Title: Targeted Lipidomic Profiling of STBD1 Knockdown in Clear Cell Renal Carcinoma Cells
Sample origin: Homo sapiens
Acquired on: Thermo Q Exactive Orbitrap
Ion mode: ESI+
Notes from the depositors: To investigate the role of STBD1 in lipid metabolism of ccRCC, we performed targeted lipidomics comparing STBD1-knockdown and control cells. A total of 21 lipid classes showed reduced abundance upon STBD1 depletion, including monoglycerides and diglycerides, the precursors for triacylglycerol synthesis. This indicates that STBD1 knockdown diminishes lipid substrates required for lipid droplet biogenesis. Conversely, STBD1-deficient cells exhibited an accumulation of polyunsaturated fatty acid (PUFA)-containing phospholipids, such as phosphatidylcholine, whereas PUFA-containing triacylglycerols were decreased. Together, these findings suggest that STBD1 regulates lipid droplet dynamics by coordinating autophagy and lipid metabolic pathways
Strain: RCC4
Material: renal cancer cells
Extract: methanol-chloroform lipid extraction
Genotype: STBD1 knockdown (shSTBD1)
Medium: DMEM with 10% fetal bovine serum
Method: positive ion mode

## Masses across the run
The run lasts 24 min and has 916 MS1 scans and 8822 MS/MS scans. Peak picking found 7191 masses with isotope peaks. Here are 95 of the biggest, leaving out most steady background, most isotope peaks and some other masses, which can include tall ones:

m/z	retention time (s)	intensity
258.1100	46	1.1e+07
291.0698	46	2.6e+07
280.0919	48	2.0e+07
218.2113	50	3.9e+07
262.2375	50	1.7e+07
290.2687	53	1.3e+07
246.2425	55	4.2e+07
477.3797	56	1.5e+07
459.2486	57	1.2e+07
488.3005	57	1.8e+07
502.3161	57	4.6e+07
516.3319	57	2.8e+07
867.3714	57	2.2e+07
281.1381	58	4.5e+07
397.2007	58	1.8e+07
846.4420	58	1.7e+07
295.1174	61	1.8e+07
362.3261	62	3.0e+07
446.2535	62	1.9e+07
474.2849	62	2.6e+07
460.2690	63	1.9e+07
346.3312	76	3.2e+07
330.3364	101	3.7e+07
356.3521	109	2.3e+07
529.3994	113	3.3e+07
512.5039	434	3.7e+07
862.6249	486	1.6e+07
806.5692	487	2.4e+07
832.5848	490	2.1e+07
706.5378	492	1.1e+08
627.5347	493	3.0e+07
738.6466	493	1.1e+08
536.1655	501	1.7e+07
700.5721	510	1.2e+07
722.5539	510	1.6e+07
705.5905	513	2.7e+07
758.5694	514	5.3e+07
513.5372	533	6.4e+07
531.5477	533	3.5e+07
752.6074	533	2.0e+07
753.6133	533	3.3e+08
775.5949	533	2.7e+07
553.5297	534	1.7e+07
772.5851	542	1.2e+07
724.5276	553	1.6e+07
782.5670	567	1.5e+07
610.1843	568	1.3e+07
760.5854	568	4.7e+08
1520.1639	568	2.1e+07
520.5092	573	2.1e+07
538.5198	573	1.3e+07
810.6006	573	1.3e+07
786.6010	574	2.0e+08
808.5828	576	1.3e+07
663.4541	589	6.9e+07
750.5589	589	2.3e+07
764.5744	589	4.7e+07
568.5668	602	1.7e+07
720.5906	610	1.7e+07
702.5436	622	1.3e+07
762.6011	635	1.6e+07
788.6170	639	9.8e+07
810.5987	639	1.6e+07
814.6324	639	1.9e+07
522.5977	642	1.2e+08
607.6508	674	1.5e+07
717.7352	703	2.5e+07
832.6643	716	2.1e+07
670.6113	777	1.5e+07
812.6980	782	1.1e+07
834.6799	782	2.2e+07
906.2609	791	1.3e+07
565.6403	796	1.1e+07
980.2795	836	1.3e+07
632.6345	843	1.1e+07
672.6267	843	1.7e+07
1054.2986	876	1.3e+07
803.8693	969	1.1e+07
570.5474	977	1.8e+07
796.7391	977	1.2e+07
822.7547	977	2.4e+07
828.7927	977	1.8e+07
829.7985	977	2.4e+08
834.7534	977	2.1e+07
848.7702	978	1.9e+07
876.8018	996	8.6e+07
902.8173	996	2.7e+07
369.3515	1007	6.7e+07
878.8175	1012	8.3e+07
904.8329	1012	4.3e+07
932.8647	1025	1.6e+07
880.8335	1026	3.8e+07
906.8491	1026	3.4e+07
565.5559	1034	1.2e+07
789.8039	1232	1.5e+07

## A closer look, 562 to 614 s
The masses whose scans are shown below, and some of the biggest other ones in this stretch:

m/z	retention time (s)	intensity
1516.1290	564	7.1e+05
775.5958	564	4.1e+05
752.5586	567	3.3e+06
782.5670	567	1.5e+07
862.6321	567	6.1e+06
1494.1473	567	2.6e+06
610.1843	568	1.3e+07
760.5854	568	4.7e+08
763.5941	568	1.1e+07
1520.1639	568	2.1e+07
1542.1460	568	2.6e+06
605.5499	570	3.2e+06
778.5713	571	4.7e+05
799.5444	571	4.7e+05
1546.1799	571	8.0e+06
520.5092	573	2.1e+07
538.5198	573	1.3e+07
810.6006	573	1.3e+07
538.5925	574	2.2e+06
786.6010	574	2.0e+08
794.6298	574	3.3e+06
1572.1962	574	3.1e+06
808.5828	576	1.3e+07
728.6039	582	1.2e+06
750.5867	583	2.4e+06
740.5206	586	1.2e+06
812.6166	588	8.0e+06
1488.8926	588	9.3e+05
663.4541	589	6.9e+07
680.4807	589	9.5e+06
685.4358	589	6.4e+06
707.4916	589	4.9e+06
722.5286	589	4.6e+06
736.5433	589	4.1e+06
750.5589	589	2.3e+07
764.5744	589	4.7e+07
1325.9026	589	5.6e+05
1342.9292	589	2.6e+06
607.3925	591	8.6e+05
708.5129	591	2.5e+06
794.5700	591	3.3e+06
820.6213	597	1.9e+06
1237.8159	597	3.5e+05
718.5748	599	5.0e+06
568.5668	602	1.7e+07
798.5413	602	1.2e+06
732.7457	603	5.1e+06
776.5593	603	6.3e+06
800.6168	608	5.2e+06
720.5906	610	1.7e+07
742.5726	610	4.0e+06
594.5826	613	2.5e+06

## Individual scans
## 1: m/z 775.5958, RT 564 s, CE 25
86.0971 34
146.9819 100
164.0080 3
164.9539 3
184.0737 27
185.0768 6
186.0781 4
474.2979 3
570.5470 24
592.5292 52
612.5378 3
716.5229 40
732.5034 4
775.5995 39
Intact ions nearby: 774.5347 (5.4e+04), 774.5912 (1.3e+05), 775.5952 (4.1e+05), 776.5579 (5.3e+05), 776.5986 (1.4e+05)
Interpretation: Composition C42H84N2O8P+; not identified further. This ion alone may not settle the call.

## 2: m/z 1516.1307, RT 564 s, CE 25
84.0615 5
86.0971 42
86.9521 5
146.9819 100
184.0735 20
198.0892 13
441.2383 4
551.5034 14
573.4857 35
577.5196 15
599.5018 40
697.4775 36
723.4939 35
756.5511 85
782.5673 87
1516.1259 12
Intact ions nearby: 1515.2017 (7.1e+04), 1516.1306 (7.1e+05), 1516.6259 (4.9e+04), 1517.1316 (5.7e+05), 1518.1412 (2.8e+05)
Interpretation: Ion formula probably C84H161N2O16P2+. This ion alone may not settle the call. Some main peaks are unassigned, so the spectrum may be mixed.

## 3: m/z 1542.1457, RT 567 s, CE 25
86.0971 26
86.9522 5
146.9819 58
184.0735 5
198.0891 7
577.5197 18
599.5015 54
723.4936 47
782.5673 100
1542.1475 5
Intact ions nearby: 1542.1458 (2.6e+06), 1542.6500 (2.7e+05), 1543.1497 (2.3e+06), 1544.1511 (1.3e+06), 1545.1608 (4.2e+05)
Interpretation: Ion formula probably C84H164N2NaO16P2+. This ion alone may not settle the call. Some main peaks are unassigned, so the spectrum may be mixed.

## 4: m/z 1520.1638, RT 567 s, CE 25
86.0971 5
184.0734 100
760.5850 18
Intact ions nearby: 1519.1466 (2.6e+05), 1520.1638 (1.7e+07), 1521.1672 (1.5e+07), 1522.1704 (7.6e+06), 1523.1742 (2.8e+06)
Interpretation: Likely the lipid PC 34:1 (C42H82NO8P, [2M+H]+). This ion alone may not settle the call.
Fragment ions:
  184.0734: C5H15NO4P+
  86.0971: C5H12N+

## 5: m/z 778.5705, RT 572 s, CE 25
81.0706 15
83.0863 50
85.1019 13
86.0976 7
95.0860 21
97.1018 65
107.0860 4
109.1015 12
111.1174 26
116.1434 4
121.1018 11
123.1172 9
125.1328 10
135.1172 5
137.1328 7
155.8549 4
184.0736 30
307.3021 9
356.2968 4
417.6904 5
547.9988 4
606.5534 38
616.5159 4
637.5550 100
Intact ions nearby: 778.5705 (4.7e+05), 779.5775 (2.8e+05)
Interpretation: Mass differences fit C2H8NO4P to 637.5550. By mass alone: 137.1328 C10H17+, 135.1172 C10H15+, 125.1328 C9H17+, 123.1172 C9H15+, 121.1018 C9H13+, 111.1174 C8H15+, 109.1015 C8H13+, 97.1018 C7H13+, 95.0860 C7H11+, 85.1019 C6H13+, 83.0863 C6H11+, 81.0706 C6H9+.

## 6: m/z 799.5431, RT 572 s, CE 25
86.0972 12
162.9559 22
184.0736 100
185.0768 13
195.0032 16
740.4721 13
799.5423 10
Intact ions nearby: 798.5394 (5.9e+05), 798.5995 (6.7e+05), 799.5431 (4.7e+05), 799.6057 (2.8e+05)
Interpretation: Tentatively the lipid PC O-34:2;O (C42H82NO8P, [M+K]+). The selected precursor is its M+1 isotope peak.

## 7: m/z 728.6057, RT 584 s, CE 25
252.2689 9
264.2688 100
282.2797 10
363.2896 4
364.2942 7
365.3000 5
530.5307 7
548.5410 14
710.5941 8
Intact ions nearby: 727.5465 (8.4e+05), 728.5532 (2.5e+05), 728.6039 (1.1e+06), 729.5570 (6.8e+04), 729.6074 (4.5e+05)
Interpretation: HexCer 18:1;O2/18:0, C42H81NO8, [M+H]+; hexosylceramide by its class-specific fragments.
Fragment ions:
  710.5941: C42H80NO7+ (H2O lost)
  548.5410: C36H70NO2+
  530.5307: C36H68NO+
  282.2797: C18H36NO+
  252.2689: C17H34N+

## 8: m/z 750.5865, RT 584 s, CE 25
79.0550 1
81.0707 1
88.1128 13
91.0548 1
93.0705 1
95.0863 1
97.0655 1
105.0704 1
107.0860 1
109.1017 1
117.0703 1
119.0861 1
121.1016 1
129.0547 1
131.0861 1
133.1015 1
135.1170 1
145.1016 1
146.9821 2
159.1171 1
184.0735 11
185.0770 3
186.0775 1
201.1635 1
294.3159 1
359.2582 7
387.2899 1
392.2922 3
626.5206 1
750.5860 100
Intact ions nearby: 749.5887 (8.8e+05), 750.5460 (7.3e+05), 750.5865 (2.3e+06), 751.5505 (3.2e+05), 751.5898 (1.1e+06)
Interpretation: Elutes with scan 7, and together they fit one molecule, C42H81NO8, as [M+H]+ there and [M+Na]+ here. Going by this scan only: By mass alone: 135.1170 C10H15+, 131.0861 C10H11+, 121.1016 C9H13+, 119.0861 C9H11+, 117.0703 C9H9+, 109.1017 C8H13+, 107.0860 C8H11+, 95.0863 C7H11+, 93.0705 C7H9+, 91.0548 C7H7+, 88.1128 C5H14N+, 81.0707 C6H9+, 79.0550 C6H7+.

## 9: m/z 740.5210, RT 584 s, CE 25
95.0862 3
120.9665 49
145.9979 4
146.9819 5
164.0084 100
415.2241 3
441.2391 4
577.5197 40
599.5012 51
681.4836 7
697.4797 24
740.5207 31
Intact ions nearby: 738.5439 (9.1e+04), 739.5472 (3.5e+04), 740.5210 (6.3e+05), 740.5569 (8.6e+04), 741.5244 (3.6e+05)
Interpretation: C39H76NNaO8P+; most likely C39H76NO8P as [M+Na]+. No structure assigned. Class: Glycerophospholipids.
Fragment ions:
  740.5207: precursor
  697.4797: C37H71NaO8P+ (C2H5N lost)
  577.5197: C35H70NaO4+
  164.0084: C2H8NNaO4P+
  146.9819: C2H5NaO4P+

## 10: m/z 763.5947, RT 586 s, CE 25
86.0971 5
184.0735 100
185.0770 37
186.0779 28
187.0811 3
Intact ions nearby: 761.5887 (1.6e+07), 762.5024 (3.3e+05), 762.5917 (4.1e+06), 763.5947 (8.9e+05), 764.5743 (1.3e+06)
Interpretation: Ion formula probably C41H84N2O8P+.
Fragment ions:
  184.0735: C5H15NO4P+
  86.0971: C5H12N+

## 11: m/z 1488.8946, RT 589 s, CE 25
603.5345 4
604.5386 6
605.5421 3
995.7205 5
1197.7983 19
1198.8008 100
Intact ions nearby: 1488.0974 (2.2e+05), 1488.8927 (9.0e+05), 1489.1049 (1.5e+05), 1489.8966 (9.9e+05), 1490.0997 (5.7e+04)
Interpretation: Tentatively CCCCCCCCC=CCCCCCCCCCCCCCC(=O)NC(COC1OC(CO)C(OC2OC(CO)C(OC3OC(COC4(C(=O)O)CC(O)C(NC(C)=O)C(C(O)C(O)CO)O4)C(O)C(O)C3NC(C)=O)C(O)C2O)C(O)C1O)C(O)C=CCCCCCCCCCCCCC or a related isomer (C73H131N3O26, [M+Na]+). Class: Sphingolipids. This ion alone may not settle the call.

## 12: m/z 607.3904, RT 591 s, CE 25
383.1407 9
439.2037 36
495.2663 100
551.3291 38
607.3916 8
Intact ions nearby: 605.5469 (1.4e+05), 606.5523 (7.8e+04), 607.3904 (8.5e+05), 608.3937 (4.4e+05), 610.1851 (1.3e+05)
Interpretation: C38H56O4P+; most likely C38H55O4P as [M+H]+. No structure assigned.

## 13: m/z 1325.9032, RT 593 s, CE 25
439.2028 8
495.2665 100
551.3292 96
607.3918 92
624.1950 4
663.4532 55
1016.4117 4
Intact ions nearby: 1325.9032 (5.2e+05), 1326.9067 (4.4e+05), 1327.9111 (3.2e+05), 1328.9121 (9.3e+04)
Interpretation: Ion formula probably C84H127O8P2+. This ion alone may not settle the call. Some main peaks are unassigned, so the spectrum may be mixed.

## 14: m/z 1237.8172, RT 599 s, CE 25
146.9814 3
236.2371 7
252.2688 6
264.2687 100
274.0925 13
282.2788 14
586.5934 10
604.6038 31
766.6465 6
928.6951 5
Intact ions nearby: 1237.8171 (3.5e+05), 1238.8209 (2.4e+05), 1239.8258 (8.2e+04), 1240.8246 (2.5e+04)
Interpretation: C63H117N2O21+; most likely C63H116N2O21 as [M+H]+. No structure assigned.

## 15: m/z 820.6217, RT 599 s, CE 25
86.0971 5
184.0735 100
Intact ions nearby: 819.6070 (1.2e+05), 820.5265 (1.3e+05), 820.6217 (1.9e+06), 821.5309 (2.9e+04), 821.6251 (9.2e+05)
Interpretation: C48H87NO7P+; most likely C48H86NO7P as [M+H]+. No structure assigned. Class: Glycerophospholipids.
Fragment ions:
  184.0735: C5H15NO4P+
  86.0971: C5H12N+

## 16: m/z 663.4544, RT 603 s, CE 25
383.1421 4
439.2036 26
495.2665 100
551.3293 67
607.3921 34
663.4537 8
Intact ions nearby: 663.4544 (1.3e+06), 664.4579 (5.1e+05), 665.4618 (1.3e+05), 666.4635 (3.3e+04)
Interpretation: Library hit: Tris(2,4-di-tert-butylphenyl)phosphate; C42H63O4P; [M+H]+; CC(C)(C)c1ccc(OP(=O)(Oc2ccc(C(C)(C)C)cc2C(C)(C)C)Oc2ccc(C(C)(C)C)cc2C(C)(C)C)c(C(C)(C)C)c1. Compound class: Organic acids and derivatives > Organic phosphoric acids and derivatives.
Fragment ions:
  663.4537: precursor
  607.3921: C38H56O4P+ (C4H8 lost)
  551.3293: C34H48O4P+
  383.1421: C22H24O4P+

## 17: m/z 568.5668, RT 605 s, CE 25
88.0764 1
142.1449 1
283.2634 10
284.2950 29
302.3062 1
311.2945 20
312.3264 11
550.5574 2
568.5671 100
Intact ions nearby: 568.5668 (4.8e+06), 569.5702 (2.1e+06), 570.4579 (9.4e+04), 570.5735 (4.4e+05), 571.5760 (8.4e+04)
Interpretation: Composition C36H74NO3+; not identified further.

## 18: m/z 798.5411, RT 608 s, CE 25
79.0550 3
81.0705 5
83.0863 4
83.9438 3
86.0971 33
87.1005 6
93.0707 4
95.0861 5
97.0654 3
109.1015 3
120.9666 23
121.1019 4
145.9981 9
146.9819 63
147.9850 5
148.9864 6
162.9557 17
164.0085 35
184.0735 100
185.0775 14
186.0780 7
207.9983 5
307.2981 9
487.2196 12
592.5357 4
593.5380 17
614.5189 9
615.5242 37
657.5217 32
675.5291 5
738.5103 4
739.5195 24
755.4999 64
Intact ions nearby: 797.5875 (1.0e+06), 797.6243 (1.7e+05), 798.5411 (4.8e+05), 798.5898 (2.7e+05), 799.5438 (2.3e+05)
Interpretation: Ion formula probably C42H82KNO8P+. This ion alone may not settle the call.

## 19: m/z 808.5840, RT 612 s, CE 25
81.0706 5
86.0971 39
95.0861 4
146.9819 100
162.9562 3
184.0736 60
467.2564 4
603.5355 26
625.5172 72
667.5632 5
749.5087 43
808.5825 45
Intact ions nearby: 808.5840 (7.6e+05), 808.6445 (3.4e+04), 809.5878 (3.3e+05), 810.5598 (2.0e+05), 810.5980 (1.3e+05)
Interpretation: C44H84NNaO8P+; most likely C44H84NO8P as [M+Na]+. No structure assigned. Class: Glycerophospholipids.
Fragment ions:
  808.5825: precursor
  603.5355: C37H72NaO4+
  467.2564: C23H41NaO6P+
  146.9819: C2H5NaO4P+
  86.0971: C5H12N+
  81.0706: C6H9+

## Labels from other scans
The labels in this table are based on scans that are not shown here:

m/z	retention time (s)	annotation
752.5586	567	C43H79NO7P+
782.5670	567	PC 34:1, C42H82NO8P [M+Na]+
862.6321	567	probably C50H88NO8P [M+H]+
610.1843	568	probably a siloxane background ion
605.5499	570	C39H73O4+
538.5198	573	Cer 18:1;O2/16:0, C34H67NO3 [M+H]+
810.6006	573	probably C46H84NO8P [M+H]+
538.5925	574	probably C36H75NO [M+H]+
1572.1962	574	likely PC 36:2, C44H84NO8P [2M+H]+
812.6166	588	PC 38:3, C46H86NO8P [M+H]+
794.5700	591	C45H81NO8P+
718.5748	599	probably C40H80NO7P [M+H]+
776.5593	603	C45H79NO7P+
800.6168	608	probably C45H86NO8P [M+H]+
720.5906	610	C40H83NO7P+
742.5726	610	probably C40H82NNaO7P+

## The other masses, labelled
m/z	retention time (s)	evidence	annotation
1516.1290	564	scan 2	tentatively C84H161N2O16P2+ (the spectrum may be mixed)
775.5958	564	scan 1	probably C42H84N2O8P+
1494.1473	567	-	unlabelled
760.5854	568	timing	probably [M+H]+ of the molecule that gives 782.5670 (PC 34:1)
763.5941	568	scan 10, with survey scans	probably an isotope peak of 760.5854, and not the ion that its scan alone suggests
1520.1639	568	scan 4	likely PC 34:1, C42H82NO8P [2M+H]+
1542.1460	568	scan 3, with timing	probably [2M+Na]+ of the molecule that gives 782.5670 (PC 34:1)
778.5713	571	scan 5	unlabelled
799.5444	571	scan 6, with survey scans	probably an isotope peak of 798.5405
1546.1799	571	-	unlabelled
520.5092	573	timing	probably [M+H-H2O]+ of the molecule that gives 538.5198 (Cer 18:1;O2/16:0)
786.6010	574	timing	probably [M+H]+ of the molecule that gives 1572.1962 (likely PC 36:2)
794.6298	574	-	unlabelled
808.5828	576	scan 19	probably C44H84NO8P [M+Na]+
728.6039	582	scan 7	HexCer 18:1;O2/18:0, C42H81NO8 [M+H]+
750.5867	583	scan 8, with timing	probably [M+Na]+ of the molecule that gives 728.6039 (HexCer 18:1;O2/18:0)
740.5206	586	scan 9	probably C39H76NO8P [M+Na]+
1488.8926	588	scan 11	tentatively CCCCCCCCC=CCCCCCCCCCCCCCC(=O)NC(COC1OC(CO)C(OC2OC(CO)C(OC3OC(COC4(C(=O)O)CC(O)C(NC(C)=O)C(C(O)C(O)CO)O4)C(O)C(O)C3NC(C)=O)C(O)C2O)C(O)C1O)C(O)C=CCCCCCCCCCCCCC or an isomer, C73H131N3O26 [M+Na]+
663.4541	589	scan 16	putatively Tris(2,4-di-tert-butylphenyl)phosphate, C42H63O4P [M+H]+, usually a lab contaminant
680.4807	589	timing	probably [M+NH4]+ of the molecule that gives 663.4541 (putatively Tris(2,4-di-tert-butylphenyl)phosphate), usually a lab contaminant
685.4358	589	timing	probably [M+Na]+ of the molecule that gives 663.4541 (putatively Tris(2,4-di-tert-butylphenyl)phosphate), usually a lab contaminant
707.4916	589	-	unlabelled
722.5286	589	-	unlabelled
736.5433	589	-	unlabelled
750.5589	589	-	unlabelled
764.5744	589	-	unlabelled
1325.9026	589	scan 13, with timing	probably [2M+H]+ of the molecule that gives 663.4541 (putatively Tris(2,4-di-tert-butylphenyl)phosphate), usually a lab contaminant
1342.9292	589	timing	probably [2M+NH4]+ of the molecule that gives 663.4541 (putatively Tris(2,4-di-tert-butylphenyl)phosphate), usually a lab contaminant
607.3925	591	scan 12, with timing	C38H56O4P+, probably an in-source fragment of the molecule that gives 663.4541 (putatively Tris(2,4-di-tert-butylphenyl)phosphate), usually a lab contaminant
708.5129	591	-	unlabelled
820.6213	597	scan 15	probably C48H86NO7P [M+H]+
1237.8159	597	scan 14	probably C63H116N2O21 [M+H]+
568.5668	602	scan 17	probably C36H74NO3+
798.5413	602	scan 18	tentatively C42H82KNO8P+
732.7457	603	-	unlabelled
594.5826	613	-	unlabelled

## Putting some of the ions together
- At 567 s, 3 masses probably come from one molecule, PC 34:1 (C42H82NO8P): 782.5670 [M+Na]+, 760.5854 [M+H]+ and 1542.1460 [2M+Na]+.
- At 573 s, 2 masses probably come from one molecule, Cer 18:1;O2/16:0 (C34H67NO3): 538.5198 [M+H]+ and 520.5092 [M+H-H2O]+.
- At 574 s, 2 masses probably come from one molecule, likely PC 36:2 (C44H84NO8P): 1572.1962 [2M+H]+ and 786.6010 [M+H]+.
- At 582 s, 2 masses probably come from one molecule, HexCer 18:1;O2/18:0 (C42H81NO8): 728.6039 [M+H]+ and 750.5867 [M+Na]+.
- At 589 s, 6 masses probably come from one molecule, putatively Tris(2,4-di-tert-butylphenyl)phosphate (C42H63O4P), usually a lab contaminant: 663.4541 [M+H]+, 685.4358 [M+Na]+, 680.4807 [M+NH4]+, 1325.9026 [2M+H]+, 1342.9292 [2M+NH4]+ and 607.3925 fragment.